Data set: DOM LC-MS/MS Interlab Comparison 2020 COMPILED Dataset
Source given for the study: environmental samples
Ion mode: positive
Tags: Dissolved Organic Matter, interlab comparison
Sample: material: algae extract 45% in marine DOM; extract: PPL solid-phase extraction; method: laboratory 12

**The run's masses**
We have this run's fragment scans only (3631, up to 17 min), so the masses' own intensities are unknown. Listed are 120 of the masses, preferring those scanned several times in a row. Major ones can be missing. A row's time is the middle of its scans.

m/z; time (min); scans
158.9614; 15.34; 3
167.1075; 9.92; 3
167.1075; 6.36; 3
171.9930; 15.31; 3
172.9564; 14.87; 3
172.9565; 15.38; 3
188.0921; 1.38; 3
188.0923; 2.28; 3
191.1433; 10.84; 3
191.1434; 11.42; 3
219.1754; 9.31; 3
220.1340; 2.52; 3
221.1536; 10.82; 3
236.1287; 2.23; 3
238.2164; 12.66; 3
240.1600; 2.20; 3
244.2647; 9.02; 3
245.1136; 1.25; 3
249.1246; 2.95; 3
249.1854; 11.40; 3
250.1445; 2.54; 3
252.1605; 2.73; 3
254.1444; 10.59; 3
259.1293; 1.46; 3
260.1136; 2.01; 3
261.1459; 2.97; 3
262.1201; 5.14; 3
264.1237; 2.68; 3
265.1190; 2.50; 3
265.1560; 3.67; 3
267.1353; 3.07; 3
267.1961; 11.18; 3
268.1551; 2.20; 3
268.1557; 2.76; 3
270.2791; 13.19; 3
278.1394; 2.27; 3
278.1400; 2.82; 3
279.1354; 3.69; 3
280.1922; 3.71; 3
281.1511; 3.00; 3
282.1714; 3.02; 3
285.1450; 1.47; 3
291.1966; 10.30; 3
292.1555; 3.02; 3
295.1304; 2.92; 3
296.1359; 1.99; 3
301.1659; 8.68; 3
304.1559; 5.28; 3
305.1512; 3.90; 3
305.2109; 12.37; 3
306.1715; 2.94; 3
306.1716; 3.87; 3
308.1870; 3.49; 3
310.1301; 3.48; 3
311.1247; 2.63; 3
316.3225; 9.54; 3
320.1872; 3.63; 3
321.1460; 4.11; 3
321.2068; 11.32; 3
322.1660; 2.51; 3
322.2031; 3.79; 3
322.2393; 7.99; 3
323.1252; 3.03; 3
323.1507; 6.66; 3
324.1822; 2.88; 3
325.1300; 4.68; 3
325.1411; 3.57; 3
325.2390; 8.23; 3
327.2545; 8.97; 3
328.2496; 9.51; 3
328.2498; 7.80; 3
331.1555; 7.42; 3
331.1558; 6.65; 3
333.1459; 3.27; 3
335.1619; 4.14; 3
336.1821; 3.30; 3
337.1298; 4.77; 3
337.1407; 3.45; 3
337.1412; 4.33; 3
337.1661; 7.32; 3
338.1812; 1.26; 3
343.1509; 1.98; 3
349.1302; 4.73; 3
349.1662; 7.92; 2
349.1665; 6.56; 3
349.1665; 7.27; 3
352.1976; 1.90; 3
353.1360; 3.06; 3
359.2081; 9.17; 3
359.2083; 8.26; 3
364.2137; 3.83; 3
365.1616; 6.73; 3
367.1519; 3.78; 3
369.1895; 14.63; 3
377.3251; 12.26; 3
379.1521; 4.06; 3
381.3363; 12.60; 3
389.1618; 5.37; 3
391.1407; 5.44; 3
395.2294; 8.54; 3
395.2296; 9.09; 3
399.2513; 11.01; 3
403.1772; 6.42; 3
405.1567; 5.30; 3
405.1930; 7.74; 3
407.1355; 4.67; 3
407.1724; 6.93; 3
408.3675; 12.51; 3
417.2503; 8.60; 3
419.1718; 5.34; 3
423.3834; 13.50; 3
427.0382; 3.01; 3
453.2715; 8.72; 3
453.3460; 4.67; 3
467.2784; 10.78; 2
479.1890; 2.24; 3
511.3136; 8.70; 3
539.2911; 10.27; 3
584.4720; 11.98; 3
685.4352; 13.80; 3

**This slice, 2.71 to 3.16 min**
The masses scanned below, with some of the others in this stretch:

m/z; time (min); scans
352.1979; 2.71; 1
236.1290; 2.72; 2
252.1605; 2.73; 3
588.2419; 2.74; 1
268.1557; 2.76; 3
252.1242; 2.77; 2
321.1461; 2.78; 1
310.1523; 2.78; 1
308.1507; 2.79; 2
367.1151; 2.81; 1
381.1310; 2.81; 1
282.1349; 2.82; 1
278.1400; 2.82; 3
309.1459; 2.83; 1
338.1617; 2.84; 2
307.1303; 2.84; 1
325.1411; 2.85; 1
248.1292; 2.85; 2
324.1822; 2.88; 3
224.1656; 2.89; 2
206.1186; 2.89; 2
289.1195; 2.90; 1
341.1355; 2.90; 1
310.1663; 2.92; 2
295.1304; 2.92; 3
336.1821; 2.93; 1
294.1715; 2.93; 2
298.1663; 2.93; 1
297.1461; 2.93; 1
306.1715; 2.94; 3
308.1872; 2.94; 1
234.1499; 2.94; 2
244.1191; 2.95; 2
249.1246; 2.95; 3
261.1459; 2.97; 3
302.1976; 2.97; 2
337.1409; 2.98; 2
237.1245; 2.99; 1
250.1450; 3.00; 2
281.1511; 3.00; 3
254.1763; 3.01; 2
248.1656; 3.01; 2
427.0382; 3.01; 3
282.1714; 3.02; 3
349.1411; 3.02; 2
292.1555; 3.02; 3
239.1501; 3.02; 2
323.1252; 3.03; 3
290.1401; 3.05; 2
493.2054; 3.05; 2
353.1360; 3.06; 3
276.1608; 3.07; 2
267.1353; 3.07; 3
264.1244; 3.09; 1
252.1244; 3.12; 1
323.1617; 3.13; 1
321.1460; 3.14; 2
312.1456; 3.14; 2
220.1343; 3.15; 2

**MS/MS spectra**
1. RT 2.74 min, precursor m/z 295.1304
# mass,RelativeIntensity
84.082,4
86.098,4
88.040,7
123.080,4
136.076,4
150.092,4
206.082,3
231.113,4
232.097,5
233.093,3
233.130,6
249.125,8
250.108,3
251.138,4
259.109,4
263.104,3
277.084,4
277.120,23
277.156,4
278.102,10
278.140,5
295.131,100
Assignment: Ion formula C14H19N2O5+; adduct and structure open. Confidence 1.00.

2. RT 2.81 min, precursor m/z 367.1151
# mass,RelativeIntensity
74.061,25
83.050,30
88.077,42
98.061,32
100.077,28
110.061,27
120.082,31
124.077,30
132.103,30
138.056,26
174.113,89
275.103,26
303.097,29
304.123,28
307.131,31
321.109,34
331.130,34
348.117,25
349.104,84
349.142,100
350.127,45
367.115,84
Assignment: Precursor loses H2O to 349.104, CH2O2 to 321.109. Small ions: 124.077 C7H10NO+, 120.082 C8H10N+, 98.061 C5H8NO+, 88.077 C4H10NO+, 83.050 C5H7O+.

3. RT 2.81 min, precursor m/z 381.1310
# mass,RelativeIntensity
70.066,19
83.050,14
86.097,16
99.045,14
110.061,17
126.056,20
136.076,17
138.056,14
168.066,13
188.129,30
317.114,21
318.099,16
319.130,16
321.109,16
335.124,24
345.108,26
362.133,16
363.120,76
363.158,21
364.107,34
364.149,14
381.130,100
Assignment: Ion formula probably C17H21N2O8+. Confidence 0.58.

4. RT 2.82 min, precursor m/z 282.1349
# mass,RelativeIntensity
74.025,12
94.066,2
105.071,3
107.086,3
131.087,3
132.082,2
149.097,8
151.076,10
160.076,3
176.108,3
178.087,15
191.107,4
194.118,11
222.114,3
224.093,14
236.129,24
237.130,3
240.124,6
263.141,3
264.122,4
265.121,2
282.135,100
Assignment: Likely formula C14H19NO5 ([M+H]+, ion C14H20NO5+). Confidence 0.94. Class: Carboxylic acids and derivatives.
Structure candidates for C14H19NO5 [M+H]+, most likely first: CC(=O)C=CC=C(C)C1CNC(C(=O)O)C1CC(=O)O (in silico) 0.22; something else 0.78

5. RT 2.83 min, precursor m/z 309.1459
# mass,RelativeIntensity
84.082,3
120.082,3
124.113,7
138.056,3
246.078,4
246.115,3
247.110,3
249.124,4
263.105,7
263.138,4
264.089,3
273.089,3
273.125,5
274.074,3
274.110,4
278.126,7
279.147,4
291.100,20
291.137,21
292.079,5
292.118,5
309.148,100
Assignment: Ion formula C15H21N2O5+; adduct and structure open. Confidence 0.98.

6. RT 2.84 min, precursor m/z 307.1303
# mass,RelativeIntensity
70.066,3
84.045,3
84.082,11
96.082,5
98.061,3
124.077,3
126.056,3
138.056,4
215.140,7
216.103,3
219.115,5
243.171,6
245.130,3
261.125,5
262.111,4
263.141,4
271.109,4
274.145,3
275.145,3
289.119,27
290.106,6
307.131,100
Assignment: Ion formula C15H19N2O5+; adduct and structure open. Confidence 1.00.

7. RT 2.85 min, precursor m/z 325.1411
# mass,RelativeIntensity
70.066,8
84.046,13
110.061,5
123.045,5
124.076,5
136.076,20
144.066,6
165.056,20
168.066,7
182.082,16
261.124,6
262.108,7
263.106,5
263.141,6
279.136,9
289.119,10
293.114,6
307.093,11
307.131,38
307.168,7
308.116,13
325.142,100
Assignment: Likely formula C15H20N2O6 ([M+H]+, ion C15H21N2O6+). Confidence 0.93. Class: Carboxylic acids and derivatives.

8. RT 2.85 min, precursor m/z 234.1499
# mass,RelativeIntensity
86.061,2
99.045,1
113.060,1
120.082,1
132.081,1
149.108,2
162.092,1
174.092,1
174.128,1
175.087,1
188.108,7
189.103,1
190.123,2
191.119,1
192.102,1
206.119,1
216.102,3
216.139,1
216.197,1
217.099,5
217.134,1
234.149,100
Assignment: Ion formula C14H20NO2+; adduct and structure open. Confidence 1.00.

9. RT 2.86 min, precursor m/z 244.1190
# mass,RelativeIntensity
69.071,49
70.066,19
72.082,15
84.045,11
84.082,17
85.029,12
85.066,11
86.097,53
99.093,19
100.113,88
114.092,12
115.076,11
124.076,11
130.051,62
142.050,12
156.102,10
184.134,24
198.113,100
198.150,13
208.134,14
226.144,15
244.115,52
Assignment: Likely formula C11H17NO5 ([M+H]+, ion C11H18NO5+). Confidence 0.86. Class: Carboxylic acids and derivatives.

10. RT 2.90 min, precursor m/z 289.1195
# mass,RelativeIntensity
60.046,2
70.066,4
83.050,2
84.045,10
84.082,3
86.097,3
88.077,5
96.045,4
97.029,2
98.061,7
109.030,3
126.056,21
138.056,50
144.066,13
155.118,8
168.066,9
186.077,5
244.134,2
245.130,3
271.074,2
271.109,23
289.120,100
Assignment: Elutes with scan 7, and the two masses fit one molecule, C15H20N2O6, as [M+H]+ there and [M+H-2H2O]+ here. The ion is then C15H17N2O4+.

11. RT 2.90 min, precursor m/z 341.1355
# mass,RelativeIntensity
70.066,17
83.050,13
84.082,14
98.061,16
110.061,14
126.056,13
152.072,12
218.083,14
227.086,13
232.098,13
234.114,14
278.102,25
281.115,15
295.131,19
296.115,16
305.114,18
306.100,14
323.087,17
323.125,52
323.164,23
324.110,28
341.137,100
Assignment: Ion formula C15H21N2O7+; adduct and structure open. Confidence 0.98.

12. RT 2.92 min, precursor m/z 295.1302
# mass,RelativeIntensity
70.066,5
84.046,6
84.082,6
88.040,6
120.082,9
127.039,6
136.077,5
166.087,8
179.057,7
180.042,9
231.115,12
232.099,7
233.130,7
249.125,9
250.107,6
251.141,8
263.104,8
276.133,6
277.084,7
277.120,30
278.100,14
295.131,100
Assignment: Ion formula C14H19N2O5+; adduct and structure open. Confidence 1.00.

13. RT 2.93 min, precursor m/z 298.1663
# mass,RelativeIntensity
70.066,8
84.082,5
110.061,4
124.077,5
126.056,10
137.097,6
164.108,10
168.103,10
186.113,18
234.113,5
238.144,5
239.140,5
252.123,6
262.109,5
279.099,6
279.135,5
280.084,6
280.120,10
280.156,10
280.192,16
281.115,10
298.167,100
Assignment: Ion formula probably C15H24NO5+. Confidence 0.75.

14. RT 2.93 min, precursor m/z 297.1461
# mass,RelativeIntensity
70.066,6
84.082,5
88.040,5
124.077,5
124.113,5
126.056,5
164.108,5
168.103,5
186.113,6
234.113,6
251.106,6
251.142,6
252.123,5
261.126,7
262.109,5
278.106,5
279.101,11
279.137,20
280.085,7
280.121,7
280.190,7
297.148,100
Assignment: Ion formula probably C14H21N2O5+. A better scan would help confirm this. Confidence 0.86.

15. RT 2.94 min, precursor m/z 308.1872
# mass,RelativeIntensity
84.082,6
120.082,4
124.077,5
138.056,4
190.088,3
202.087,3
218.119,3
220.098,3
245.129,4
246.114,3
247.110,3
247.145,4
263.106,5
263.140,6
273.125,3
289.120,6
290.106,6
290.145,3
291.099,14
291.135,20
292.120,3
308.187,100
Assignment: Ion formula probably C17H26NO4+. A better scan would help confirm this.

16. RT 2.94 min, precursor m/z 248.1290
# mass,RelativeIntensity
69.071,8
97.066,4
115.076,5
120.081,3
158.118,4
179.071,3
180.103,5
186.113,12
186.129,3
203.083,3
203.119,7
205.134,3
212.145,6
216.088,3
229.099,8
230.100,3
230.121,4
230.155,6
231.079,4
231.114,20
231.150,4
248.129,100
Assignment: Ion formula probably C14H18NO3+.

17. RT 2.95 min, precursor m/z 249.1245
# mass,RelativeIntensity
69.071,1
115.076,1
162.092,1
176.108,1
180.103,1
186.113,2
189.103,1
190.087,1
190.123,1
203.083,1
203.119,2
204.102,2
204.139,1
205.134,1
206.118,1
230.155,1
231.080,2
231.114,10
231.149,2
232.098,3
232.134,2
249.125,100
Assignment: Ion formula C13H17N2O3+; adduct and structure open. Confidence 0.98.

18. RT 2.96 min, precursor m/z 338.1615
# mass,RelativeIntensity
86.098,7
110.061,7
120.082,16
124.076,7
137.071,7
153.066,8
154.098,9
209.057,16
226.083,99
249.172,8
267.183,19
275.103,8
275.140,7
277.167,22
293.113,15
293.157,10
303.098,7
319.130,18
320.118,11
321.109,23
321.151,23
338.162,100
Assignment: Ion formula probably C17H24NO6+. This spectrum alone may not be enough to confirm it.

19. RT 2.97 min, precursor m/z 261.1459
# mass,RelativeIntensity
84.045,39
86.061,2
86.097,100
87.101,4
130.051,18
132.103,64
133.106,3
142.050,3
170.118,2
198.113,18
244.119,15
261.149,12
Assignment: Neutral formula C11H20N2O5 ([M+H]+); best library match gamma-Glutamylleucine, SMILES CC(C)CC(NC(=O)CCC(N)C(=O)O)C(=O)O. Isomers are not excluded. Class: Organic acids and derivatives > Carboxylic acids and derivatives.

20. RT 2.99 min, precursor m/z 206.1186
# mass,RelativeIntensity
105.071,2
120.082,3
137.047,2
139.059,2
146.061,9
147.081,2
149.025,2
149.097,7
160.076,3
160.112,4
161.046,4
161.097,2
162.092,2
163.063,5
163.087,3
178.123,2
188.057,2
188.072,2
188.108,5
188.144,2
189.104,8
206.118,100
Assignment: Ion formula C12H16NO2+; adduct and structure open. Confidence 0.99.

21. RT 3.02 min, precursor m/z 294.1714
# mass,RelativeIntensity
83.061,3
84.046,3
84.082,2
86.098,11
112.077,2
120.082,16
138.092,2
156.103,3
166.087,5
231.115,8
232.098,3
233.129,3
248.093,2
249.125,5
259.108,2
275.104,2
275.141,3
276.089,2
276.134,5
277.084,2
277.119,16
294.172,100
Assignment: Ion formula probably C16H24NO4+. Confidence 0.63.

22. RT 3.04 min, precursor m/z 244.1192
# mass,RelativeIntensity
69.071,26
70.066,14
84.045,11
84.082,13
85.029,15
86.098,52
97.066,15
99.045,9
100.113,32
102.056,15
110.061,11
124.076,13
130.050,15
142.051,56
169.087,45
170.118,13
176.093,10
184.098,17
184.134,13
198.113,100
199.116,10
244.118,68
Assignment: Elutes with scan 19, and together they fit one molecule, C11H20N2O5, as [M+H]+ there and [M+H-NH3]+ here. So this ion is probably C11H18NO5+.

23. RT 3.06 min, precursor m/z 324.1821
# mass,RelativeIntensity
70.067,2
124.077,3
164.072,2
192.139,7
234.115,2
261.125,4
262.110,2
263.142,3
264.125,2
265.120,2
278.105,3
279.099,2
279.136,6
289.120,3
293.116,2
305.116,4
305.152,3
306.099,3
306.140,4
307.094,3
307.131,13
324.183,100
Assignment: Ion formula probably C17H26NO5+. Another ion of the same compound would help confirm this.

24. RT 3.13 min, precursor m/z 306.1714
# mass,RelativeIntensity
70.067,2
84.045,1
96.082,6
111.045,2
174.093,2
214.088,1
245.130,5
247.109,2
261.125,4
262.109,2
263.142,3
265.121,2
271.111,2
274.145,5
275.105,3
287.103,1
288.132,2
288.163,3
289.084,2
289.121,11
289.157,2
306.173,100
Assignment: Ion formula C17H24NO4+; adduct and structure open. A better scan would help confirm this.

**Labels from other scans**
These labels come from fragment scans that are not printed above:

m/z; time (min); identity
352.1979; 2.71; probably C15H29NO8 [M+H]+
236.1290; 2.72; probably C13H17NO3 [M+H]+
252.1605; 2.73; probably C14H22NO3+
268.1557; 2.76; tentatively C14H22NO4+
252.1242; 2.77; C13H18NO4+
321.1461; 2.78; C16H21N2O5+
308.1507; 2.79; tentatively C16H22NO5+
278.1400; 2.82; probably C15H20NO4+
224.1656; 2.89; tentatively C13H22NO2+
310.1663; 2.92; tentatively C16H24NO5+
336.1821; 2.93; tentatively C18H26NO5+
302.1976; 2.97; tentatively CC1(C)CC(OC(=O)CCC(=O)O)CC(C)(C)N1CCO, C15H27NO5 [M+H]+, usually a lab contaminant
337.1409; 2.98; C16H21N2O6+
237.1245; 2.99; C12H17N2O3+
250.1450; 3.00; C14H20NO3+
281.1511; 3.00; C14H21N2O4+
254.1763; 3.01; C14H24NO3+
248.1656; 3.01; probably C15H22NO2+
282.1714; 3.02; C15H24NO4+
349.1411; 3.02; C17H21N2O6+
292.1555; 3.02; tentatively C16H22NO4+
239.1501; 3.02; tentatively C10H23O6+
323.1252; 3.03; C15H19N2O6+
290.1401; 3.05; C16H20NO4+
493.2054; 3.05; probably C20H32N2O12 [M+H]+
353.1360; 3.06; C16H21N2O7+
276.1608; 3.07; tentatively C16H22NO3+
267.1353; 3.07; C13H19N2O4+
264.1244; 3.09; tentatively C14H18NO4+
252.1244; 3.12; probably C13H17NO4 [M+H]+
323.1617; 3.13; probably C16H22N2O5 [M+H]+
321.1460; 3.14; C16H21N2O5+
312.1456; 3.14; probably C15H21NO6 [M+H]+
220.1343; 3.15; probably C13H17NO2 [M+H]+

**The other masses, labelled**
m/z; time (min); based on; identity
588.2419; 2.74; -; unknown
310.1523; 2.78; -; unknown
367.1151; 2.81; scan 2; unknown
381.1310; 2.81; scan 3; tentatively C17H21N2O8+
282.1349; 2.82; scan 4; probably C14H19NO5 [M+H]+
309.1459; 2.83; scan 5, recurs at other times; C15H21N2O5+ (perhaps background, or a peak's tail)
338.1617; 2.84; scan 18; tentatively C17H24NO6+
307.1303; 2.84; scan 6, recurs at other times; C15H19N2O5+ (perhaps background, or a peak's tail)
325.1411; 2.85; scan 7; probably C15H20N2O6 [M+H]+
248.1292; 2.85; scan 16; tentatively C14H18NO3+
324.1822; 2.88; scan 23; tentatively C17H26NO5+
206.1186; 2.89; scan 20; C12H16NO2+
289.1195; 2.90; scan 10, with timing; probably [M+H-2H2O]+ of the molecule that gives 325.1411 (C15H20N2O6)
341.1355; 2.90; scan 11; C15H21N2O7+
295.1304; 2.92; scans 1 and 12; C14H19N2O5+
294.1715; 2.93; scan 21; tentatively C16H24NO4+
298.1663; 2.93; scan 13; tentatively C15H24NO5+
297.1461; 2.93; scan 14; tentatively C14H21N2O5+
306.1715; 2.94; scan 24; probably C17H24NO4+
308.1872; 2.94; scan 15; tentatively C17H26NO4+
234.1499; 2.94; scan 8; C14H20NO2+
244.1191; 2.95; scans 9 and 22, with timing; probably [M+H-NH3]+ of the molecule that gives 261.1459 (putatively gamma-Glutamylleucine or an isomer)
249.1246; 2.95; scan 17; C13H17N2O3+
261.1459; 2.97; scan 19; putatively gamma-Glutamylleucine or an isomer, C11H20N2O5 [M+H]+
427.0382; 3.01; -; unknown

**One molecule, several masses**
- At 2.85 min, 2 masses probably come from one molecule, C15H20N2O6: 325.1411 [M+H]+ and 289.1195 [M+H-2H2O]+.
- At 2.97 min, 2 masses probably come from one molecule, putatively gamma-Glutamylleucine or an isomer (C11H20N2O5): 261.1459 [M+H]+ and 244.1191 [M+H-NH3]+.